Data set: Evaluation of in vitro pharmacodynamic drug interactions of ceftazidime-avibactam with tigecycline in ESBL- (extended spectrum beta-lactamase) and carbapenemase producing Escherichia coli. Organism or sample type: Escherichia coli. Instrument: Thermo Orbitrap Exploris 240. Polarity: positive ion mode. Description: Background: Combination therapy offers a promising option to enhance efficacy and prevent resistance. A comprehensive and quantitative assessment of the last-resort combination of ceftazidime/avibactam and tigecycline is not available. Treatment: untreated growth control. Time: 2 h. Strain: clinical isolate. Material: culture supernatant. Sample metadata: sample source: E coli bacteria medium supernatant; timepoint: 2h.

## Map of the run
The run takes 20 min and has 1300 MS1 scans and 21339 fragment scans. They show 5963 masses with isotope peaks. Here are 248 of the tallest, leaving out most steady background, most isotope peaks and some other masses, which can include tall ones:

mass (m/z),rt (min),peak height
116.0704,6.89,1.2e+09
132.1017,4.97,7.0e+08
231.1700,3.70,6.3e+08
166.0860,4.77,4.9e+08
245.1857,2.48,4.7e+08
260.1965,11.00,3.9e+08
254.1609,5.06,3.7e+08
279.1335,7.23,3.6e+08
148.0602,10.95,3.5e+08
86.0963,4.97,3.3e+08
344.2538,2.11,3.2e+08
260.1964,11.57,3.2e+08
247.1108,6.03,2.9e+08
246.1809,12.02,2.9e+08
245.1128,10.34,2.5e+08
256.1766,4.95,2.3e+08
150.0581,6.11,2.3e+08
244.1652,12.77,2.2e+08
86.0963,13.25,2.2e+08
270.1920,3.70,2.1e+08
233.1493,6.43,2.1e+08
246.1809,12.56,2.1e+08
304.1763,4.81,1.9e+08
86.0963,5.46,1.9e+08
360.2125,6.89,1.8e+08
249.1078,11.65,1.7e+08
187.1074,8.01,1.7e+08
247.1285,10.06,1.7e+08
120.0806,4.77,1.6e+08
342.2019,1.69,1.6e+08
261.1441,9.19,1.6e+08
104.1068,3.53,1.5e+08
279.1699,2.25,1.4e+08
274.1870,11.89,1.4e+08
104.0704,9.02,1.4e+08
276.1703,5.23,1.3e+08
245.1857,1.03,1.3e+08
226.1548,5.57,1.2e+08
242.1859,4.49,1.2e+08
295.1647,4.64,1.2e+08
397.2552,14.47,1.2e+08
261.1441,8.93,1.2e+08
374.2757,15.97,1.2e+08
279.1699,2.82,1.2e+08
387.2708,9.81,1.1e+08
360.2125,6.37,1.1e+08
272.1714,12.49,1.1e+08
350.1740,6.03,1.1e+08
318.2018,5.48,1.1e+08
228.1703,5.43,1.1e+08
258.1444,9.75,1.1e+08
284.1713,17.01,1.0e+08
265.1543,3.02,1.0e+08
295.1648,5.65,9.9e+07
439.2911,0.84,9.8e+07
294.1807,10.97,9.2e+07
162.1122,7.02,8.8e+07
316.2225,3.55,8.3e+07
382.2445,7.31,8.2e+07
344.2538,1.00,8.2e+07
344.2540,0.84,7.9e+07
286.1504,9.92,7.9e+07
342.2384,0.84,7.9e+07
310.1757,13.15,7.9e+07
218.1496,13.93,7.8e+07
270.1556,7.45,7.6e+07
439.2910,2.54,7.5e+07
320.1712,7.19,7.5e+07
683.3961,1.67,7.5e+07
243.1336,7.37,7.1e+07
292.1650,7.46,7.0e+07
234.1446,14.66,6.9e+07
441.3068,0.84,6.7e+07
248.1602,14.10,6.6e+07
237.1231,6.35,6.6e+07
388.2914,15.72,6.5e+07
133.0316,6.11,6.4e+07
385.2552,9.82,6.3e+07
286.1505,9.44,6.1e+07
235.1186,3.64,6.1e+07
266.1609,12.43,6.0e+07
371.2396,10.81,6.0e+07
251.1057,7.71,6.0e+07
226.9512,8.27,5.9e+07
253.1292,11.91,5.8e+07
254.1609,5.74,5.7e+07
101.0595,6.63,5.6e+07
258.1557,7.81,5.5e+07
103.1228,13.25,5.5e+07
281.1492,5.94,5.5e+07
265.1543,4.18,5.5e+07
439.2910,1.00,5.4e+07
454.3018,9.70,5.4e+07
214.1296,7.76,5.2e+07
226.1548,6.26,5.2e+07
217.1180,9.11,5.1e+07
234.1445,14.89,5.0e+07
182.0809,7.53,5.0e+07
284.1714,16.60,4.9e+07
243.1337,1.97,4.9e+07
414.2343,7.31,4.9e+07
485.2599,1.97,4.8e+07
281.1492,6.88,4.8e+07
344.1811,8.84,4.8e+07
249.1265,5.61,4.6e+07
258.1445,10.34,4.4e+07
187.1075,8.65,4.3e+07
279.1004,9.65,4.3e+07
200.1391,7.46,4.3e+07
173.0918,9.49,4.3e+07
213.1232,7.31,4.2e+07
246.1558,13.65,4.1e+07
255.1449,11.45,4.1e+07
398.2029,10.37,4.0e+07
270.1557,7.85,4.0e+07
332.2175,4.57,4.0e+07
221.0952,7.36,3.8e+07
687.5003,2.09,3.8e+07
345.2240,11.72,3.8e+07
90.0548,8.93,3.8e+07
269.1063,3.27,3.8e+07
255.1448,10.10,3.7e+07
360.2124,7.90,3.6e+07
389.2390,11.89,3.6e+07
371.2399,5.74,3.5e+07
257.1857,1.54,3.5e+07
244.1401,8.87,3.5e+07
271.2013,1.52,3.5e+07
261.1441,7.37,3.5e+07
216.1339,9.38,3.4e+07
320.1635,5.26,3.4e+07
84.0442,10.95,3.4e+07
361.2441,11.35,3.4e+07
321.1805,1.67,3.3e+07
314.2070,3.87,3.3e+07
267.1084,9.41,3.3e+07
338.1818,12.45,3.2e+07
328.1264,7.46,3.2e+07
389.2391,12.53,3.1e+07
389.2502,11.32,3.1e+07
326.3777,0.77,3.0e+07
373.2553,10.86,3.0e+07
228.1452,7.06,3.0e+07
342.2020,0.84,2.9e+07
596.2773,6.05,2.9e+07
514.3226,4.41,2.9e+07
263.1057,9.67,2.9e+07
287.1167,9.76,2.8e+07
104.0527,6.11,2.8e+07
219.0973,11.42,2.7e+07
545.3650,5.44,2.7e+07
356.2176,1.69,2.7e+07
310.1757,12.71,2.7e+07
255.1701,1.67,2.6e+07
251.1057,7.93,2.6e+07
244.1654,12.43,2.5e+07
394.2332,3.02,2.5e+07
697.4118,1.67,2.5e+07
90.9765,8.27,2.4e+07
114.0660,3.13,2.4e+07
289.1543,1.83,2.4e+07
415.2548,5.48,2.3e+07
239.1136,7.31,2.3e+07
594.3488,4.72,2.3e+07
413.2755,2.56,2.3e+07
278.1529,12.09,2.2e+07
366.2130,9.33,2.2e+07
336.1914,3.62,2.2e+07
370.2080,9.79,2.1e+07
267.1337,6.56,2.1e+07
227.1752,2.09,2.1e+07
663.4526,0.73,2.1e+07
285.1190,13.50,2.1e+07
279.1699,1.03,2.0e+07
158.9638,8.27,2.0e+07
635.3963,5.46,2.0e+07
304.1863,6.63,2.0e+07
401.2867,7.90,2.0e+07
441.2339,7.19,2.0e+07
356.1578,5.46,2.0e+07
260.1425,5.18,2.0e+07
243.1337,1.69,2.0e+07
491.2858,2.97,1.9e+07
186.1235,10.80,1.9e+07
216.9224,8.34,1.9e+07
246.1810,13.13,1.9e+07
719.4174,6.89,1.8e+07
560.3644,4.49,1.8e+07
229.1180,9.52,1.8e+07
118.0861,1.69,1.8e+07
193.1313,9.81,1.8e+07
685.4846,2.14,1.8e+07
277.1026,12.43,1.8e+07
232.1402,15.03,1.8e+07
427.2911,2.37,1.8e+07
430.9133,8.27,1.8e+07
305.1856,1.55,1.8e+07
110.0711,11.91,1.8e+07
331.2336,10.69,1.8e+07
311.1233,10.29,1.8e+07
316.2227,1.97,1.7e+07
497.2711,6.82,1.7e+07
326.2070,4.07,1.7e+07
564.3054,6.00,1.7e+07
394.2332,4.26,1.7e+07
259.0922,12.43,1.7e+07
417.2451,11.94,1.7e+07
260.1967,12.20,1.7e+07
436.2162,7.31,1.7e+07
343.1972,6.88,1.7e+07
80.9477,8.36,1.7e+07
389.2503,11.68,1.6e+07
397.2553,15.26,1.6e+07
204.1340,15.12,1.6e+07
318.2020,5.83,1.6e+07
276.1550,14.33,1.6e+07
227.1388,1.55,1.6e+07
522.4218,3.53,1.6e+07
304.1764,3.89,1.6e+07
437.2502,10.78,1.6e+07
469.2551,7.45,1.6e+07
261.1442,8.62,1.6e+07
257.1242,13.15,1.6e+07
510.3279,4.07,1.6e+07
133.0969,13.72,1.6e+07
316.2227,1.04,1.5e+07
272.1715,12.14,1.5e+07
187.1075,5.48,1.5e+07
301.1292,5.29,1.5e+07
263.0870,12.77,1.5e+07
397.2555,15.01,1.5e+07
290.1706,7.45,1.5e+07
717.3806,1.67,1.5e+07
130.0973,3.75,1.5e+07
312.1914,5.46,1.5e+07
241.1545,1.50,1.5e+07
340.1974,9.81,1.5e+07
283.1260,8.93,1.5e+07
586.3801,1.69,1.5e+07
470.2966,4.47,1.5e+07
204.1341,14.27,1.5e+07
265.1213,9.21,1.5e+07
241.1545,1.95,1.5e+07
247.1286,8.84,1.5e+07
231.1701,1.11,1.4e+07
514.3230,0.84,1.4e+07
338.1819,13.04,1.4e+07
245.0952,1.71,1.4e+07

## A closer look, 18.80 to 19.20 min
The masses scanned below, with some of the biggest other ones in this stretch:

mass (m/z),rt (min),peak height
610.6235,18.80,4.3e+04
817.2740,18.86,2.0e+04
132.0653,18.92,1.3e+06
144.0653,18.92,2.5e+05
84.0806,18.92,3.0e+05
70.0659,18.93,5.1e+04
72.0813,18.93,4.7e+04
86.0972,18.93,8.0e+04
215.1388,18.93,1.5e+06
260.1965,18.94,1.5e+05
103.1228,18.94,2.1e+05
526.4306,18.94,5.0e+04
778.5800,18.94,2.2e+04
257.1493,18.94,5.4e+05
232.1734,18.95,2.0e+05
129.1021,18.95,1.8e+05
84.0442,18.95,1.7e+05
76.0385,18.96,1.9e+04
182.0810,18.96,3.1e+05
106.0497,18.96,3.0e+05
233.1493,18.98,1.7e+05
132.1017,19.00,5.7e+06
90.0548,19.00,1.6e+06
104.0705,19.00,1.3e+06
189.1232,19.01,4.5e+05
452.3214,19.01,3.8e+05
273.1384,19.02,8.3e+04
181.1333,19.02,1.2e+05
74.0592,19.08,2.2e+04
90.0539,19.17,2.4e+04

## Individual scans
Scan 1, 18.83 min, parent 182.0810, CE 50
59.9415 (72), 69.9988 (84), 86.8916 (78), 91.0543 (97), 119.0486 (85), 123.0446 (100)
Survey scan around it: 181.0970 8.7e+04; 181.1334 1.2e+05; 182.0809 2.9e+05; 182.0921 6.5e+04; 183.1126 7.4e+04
Composition C9H12NO3+; not identified further. (p = 1.00).
Annotated peaks: 123.0446 C7H7O2+ (loss of C2H5NO); 119.0486 C8H7O+ (loss of CH5NO2); 91.0543 C7H7+ (loss of C2H5NO3)

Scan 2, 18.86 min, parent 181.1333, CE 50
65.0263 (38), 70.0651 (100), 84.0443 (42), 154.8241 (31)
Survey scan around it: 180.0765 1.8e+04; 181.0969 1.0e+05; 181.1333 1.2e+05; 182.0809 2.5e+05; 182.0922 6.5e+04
Ion C10H17N2O+, likely [M+H]+ of C10H16N2O; structure open. (p = 0.87).
Annotated peaks: 84.0443 C4H6NO+ (loss of C6H11N); 70.0651 C4H8N+ (loss of C6H9NO); 65.0263 C4H3N+•

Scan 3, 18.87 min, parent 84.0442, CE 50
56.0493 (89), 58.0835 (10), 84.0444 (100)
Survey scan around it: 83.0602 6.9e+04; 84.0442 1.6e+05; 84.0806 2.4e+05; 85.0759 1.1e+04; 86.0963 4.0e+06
Ion C4H6NO+, likely [M+H]+ of C4H5NO; structure open. A better scan would help confirm this. (p = 0.80) The spectrum may be mixed.
Annotated peaks: 84.0444 C4H6NO+ (precursor); 56.0493 C3H6N+ (loss of CO)

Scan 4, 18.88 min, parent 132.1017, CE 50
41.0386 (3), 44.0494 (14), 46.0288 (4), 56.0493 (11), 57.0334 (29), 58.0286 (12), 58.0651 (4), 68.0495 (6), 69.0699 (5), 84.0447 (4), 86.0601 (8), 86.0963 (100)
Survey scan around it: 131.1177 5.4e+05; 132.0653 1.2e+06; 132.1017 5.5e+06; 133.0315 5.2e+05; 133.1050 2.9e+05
[M+H]+ of C6H13NO2; probably Leucine, CC(C)CC(N)C(=O)O or a near isomer. (p = 0.84). Class: Carboxylic acids and derivatives.
Annotated peaks: 86.0963 C5H12N+ (loss of CH2O2); 86.0601 C4H8NO+ (loss of C2H6O); 84.0447 C4H6NO+; 69.0699 C5H9+ (loss of CH5NO2); 68.0495 C4H6N+; 58.0286 C2H4NO+ (loss of C4H10O); 57.0334 C3H5O+ (loss of C3H9NO); 56.0493 C3H6N+ (loss of C3H8O2); 44.0494 C2H6N+ (loss of C4H8O2)

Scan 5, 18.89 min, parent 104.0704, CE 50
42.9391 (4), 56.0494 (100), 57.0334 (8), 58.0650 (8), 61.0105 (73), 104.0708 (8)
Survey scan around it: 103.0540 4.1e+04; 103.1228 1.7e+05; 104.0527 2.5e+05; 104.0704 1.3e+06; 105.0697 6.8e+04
Ion C4H10NO2+, likely [M+H]+ of C4H9NO2; structure open. (p = 0.86).
Annotated peaks: 104.0708 C4H10NO2+ (precursor); 58.0650 C3H8N+ (loss of CH2O2); 57.0334 C3H5O+ (loss of CH5NO); 56.0494 C3H6N+ (loss of CH4O2)
Ranked candidates for C4H9NO2 [M+H]+: (3-aminooxetan-3-yl)methanol, NC1(CO)COC1: 0.11; not listed: 0.89

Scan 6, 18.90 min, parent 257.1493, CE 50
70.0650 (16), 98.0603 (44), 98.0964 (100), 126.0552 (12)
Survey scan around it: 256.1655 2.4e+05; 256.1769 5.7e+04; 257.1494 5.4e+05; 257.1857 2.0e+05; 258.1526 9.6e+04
Ion C12H21N2O4+, likely [M+H]+ of C12H20N2O4; structure open. (p = 0.89). Class: Carboxylic acids and derivatives.
Annotated peaks: 126.0552 C6H8NO2+ (loss of C6H13NO2); 98.0964 C6H12N+ (loss of C6H9NO4); 98.0603 C5H8NO+ (loss of C7H13NO3); 70.0650 C4H8N+ (loss of C8H13NO4)

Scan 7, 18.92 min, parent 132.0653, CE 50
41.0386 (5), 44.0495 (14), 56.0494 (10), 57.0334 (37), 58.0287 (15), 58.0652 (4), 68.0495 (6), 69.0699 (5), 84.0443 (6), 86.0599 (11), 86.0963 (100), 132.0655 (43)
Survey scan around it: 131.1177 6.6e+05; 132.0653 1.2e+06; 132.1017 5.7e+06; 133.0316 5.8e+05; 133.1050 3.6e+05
Composition C5H10NO3+; not identified further. The spectrum may be mixed.

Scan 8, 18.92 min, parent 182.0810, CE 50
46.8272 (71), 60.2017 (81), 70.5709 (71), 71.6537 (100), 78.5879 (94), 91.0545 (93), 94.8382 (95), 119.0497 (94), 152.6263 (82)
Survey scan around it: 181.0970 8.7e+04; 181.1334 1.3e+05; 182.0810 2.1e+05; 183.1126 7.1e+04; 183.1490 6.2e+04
Composition C9H12NO3+; not identified further. A better scan would help confirm this. Some main peaks are unassigned, so the spectrum may be mixed.

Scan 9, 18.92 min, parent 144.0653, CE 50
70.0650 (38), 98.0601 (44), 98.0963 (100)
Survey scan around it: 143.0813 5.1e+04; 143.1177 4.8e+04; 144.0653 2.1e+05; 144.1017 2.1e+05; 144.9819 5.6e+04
Ion C6H10NO3+, likely [M+H]+ of C6H9NO3; structure open. Some main peaks are unassigned, so the spectrum may be mixed.

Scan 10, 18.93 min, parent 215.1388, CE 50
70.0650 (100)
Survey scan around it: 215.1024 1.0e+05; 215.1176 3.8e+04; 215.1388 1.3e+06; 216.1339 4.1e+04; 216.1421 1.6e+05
Ion C10H19N2O3+, likely [M+H]+ of C10H18N2O3; structure open. (p = 0.78). Class: Carboxylic acids and derivatives.
Annotated peaks: 70.0650 C4H8N+ (loss of C6H11NO3)
Ranked candidates for C10H18N2O3 [M+H]+: H-Pro-Val-OH, CC(C)C(NC(=O)C1CCCN1)C(=O)O: 0.27; not listed: 0.73

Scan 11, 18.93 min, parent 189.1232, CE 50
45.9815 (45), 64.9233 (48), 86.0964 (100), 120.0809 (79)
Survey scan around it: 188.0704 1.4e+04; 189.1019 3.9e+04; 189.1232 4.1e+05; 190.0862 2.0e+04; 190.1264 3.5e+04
Ion C8H17N2O3+, likely [M+H]+ of C8H16N2O3; structure open.

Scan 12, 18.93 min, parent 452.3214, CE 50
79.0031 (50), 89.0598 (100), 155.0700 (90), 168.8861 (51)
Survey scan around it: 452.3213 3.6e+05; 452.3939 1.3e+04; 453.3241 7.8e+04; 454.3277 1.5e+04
Tentatively Bis[2-(2-butoxyethoxy)ethyl] hexandioate, CCCCOCCOCCOC(=O)CCCCC(=O)OCCOCCOCCCC (C22H42O8, [M+NH4]+). A better scan would help confirm this. (p = 0.63).
Annotated peaks: 155.0700 C8H11O3+; 89.0598 C4H9O2+
Ranked candidates for C22H42O8 [M+NH4]+: Bis[2-(2-butoxyethoxy)ethyl] hexandioate, CCCCOCCOCCOC(=O)CCCCC(=O)OCCOCCOCCCC: 0.63; CCCCCCCCCCCC(=O)OCC(O)C1OCC(OCCO)C1OCCO: 0.09; bis[2-(2-butoxyethoxy)ethyl] 2,3-dimethylbutanedioate, CCCCOCCOCCOC(=O)C(C)C(C)C(=O)OCCOCCOCCCC: 0.03; not listed: 0.25

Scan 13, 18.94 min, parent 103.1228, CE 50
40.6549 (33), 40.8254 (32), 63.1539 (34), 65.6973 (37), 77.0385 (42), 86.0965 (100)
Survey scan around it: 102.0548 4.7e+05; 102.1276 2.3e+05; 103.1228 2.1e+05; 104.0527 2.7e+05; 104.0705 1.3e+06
[M+H]+ of C5H14N2, probably Cadaverine, NCCCCCN.

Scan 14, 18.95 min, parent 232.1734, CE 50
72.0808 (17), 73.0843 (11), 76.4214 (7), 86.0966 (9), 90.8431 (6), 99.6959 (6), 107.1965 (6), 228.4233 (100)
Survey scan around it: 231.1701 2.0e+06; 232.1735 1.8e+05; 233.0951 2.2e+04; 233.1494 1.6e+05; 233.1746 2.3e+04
Composition C11H23N2O3+; not identified further. What was isolated is the M+1 isotope of that ion.

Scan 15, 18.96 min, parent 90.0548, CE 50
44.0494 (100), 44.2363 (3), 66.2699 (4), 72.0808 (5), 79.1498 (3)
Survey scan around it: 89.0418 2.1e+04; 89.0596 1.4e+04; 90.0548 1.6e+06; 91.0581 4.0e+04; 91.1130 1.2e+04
Tentatively Alanine, CC(N)C(=O)O (C3H7NO2, [M+H]+). (p = 0.51). Class: Carboxylic acids and derivatives.
Annotated peaks: 44.0494 C2H6N+ (loss of CH2O2)
Ranked candidates for C3H7NO2 [M+H]+: Alanine, CC(N)C(=O)O: 0.51; Sarcosine, CNCC(=O)O: 0.13; not listed: 0.36

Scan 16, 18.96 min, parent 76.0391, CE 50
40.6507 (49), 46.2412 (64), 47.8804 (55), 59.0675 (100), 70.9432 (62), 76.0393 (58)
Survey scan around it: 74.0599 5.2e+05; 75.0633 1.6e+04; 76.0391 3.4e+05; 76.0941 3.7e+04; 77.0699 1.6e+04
Ion formula probably C2H6NO2+. A better scan would help confirm this. Some main peaks are unassigned, so the spectrum may be mixed.

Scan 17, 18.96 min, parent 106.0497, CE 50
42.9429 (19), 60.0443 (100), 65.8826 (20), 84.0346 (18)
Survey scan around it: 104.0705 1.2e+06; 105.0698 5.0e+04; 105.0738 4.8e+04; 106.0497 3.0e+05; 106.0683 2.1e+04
Ion C3H8NO3+, likely [M+H]+ of C3H7NO3; structure open. (p = 0.83). Class: Carboxylic acids and derivatives.
Annotated peaks: 60.0443 C2H6NO+ (loss of CH2O2)
Ranked candidates for C3H7NO3 [M+H]+: SERINE, NC(CO)C(=O)O: 0.34; not listed: 0.66

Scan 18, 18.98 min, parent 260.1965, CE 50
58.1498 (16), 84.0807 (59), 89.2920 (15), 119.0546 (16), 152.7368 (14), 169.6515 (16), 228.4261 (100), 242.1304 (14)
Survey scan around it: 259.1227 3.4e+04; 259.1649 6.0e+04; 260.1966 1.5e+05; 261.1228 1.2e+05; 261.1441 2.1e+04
Ion formula probably C12H26N3O3+. Some main peaks are unassigned, so the spectrum may be mixed.

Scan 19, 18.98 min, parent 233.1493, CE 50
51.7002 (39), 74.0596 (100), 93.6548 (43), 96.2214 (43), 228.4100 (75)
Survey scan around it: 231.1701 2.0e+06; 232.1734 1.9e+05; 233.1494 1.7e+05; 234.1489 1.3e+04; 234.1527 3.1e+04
Composition C10H21N2O4+; not identified further. A better scan would help confirm this. Some main peaks are unassigned, so the spectrum may be mixed.

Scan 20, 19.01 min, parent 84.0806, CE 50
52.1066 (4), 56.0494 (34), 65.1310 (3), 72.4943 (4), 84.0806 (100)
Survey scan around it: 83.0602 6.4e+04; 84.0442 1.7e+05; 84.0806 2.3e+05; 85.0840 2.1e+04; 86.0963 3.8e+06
Composition C5H10N+; not identified further. A better scan would help confirm this. (p = 0.98).
Annotated peaks: 84.0806 C5H10N+ (precursor); 56.0494 C3H6N+ (loss of C2H4)
Ranked candidates: Prolinol, OCC1CCCN1 as [M+H-H2O]+: 0.24; piperidin-3-ol, OC1CCCNC1 as [M+H-H2O]+: 0.09; Tetrahydropyridine, C1=CNCCC1 as [M+H]+: 0.04; not listed: 0.63

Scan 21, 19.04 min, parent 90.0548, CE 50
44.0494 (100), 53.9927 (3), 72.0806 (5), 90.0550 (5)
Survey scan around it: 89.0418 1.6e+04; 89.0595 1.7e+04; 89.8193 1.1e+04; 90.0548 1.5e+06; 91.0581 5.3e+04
Ion C3H8NO2+, likely [M+H]+ of C3H7NO2; structure open. (p = 0.76).
Annotated peaks: 90.0550 C3H8NO2+ (precursor); 44.0494 C2H6N+ (loss of CH2O2)
Ranked candidates for C3H7NO2 [M+H]+: Alanine, CC(N)C(=O)O: 0.34; not listed: 0.66

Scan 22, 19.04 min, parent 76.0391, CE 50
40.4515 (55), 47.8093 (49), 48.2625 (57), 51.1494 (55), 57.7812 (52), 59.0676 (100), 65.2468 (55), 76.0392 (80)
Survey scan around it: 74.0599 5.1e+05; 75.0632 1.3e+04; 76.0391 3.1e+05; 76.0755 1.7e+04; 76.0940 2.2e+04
Ion formula probably C2H6NO2+. A better scan would help confirm this. Some main peaks are unassigned, so the spectrum may be mixed.

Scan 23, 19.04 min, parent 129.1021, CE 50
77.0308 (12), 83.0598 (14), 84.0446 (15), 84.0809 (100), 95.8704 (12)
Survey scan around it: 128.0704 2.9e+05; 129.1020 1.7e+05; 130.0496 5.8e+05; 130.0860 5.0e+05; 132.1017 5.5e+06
Ion C6H13N2O+, likely [M+H]+ of C6H12N2O; structure open. (p = 0.89). Class: Carboxylic acids and derivatives.
Annotated peaks: 84.0809 C5H10N+ (loss of CH3NO); 84.0446 C4H6NO+ (loss of C2H7N); 83.0598 C4H7N2+ (loss of C2H6O)
Ranked candidates for C6H12N2O [M+H]+: NC1CCCCNC1=O: 0.18; not listed: 0.82

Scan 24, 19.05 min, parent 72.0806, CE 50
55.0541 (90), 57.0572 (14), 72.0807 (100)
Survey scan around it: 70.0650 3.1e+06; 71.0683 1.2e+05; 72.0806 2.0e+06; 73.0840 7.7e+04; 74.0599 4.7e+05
Composition C4H10N+; not identified further. Possibly formed in the source. (p = 1.00).
Annotated peaks: 72.0807 C4H10N+ (precursor); 55.0541 C4H7+ (loss of NH3)

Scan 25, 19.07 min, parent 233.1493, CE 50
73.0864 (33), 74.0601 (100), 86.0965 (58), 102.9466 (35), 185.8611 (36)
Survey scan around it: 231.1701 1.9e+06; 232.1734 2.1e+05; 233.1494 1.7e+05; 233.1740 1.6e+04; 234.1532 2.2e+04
Ion C10H21N2O4+, likely [M+H]+ of C10H20N2O4; structure open. (p = 0.85).
Annotated peaks: 86.0965 C5H12N+ (loss of C5H9NO4); 74.0601 C3H8NO+ (loss of C7H13NO3)

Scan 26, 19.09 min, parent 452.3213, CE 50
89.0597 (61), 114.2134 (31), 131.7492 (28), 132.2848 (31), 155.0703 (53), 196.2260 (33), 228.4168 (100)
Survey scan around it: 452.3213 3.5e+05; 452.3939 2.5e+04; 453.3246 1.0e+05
Composition C22H46NO8+; not identified further. A better scan would help confirm this. Some main peaks are unassigned, so the spectrum may be mixed.

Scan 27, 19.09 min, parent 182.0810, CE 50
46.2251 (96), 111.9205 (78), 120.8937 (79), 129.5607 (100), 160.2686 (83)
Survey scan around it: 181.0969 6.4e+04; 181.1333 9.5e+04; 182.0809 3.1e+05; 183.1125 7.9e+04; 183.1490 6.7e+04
Composition C9H12NO3+; not identified further. A better scan would help confirm this. Some main peaks are unassigned, so the spectrum may be mixed.

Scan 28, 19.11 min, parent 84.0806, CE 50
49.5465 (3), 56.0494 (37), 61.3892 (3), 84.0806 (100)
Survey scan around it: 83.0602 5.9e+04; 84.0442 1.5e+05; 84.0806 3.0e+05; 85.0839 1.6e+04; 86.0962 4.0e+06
Ion C5H10N+, likely [M+H]+ of C5H9N; structure open. A better scan would help confirm this. (p = 0.72).
Annotated peaks: 84.0806 C5H10N+ (precursor); 56.0494 C3H6N+ (loss of C2H4)
Ranked candidates for C5H9N [M+H]+: Pentanenitrile, CCCCC#N: 0.14; 2-Methylbutyronitrile, CCC(C)C#N: 0.06; not listed: 0.80

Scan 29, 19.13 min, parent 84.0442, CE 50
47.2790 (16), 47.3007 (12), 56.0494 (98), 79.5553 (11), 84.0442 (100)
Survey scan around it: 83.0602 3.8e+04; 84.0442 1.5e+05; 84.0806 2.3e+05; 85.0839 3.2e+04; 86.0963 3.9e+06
Composition C4H6NO+; not identified further. A better scan would help confirm this. (p = 0.98) The spectrum may be mixed.
Annotated peaks: 84.0442 C4H6NO+ (precursor); 56.0494 C3H6N+ (loss of CO)

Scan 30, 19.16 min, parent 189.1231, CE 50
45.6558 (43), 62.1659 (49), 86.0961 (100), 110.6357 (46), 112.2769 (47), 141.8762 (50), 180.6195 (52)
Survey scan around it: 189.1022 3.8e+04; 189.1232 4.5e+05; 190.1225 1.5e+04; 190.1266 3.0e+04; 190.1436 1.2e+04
Composition C8H17N2O3+; not identified further. A better scan would help confirm this. Some main peaks are unassigned, so the spectrum may be mixed.

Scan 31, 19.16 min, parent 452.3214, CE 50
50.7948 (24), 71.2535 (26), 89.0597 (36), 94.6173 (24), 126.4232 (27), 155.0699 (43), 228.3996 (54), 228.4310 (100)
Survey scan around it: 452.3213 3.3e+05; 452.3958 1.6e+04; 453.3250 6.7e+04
Composition C22H46NO8+; not identified further. A better scan would help confirm this. Some main peaks are unassigned, so the spectrum may be mixed.

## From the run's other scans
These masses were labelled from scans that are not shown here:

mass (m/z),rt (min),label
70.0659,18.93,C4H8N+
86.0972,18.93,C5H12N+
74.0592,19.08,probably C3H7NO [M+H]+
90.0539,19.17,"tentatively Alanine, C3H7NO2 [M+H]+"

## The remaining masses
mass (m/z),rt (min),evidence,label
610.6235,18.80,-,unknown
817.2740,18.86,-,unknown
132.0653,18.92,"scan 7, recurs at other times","probably C5H10NO3+ (the spectrum may be mixed) (perhaps background, or a peak's tail)"
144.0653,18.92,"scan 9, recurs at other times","probably C6H9NO3 [M+H]+ (the spectrum may be mixed) (perhaps background, or a peak's tail)"
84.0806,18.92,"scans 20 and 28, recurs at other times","probably C5H9N [M+H]+ (perhaps background, or a peak's tail)"
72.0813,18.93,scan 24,C4H10N+
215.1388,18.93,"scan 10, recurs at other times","probably C10H18N2O3 [M+H]+ (perhaps background, or a peak's tail)"
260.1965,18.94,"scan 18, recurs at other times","tentatively C12H26N3O3+ (the spectrum may be mixed) (perhaps background, or a peak's tail)"
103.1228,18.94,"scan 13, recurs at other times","likely Cadaverine, C5H14N2 [M+H]+ (perhaps background, or a peak's tail)"
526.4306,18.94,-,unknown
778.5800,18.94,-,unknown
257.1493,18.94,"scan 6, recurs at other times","probably C12H20N2O4 [M+H]+ (perhaps background, or a peak's tail)"
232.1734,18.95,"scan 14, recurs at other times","perhaps an isotope peak of C11H23N2O3+ (perhaps background, or a peak's tail)"
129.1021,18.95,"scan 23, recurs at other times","probably C6H12N2O [M+H]+ (perhaps background, or a peak's tail)"
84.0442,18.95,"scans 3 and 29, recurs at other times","probably C4H5NO [M+H]+ (the spectrum may be mixed) (perhaps background, or a peak's tail)"
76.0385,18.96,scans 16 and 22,tentatively C2H6NO2+ (the spectrum may be mixed)
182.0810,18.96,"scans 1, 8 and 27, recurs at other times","C9H12NO3+ (perhaps background, or a peak's tail)"
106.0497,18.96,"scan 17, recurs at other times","probably C3H7NO3 [M+H]+ (perhaps background, or a peak's tail)"
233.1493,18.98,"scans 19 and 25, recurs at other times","probably C10H20N2O4 [M+H]+ (perhaps background, or a peak's tail)"
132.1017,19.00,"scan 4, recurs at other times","likely Leucine or an isomer, C6H13NO2 [M+H]+ (perhaps background, or a peak's tail)"
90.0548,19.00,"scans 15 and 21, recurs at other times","tentatively Alanine, C3H7NO2 [M+H]+ (perhaps background, or a peak's tail)"
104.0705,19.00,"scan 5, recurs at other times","probably C4H9NO2 [M+H]+ (perhaps background, or a peak's tail)"
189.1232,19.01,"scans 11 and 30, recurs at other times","probably C8H16N2O3 [M+H]+ (perhaps background, or a peak's tail)"
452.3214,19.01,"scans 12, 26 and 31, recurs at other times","tentatively Bis[2-(2-butoxyethoxy)ethyl] hexandioate, C22H42O8 [M+NH4]+, usually a lab contaminant (perhaps background, or a peak's tail)"
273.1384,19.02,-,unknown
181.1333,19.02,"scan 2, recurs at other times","probably C10H16N2O [M+H]+ (perhaps background, or a peak's tail)"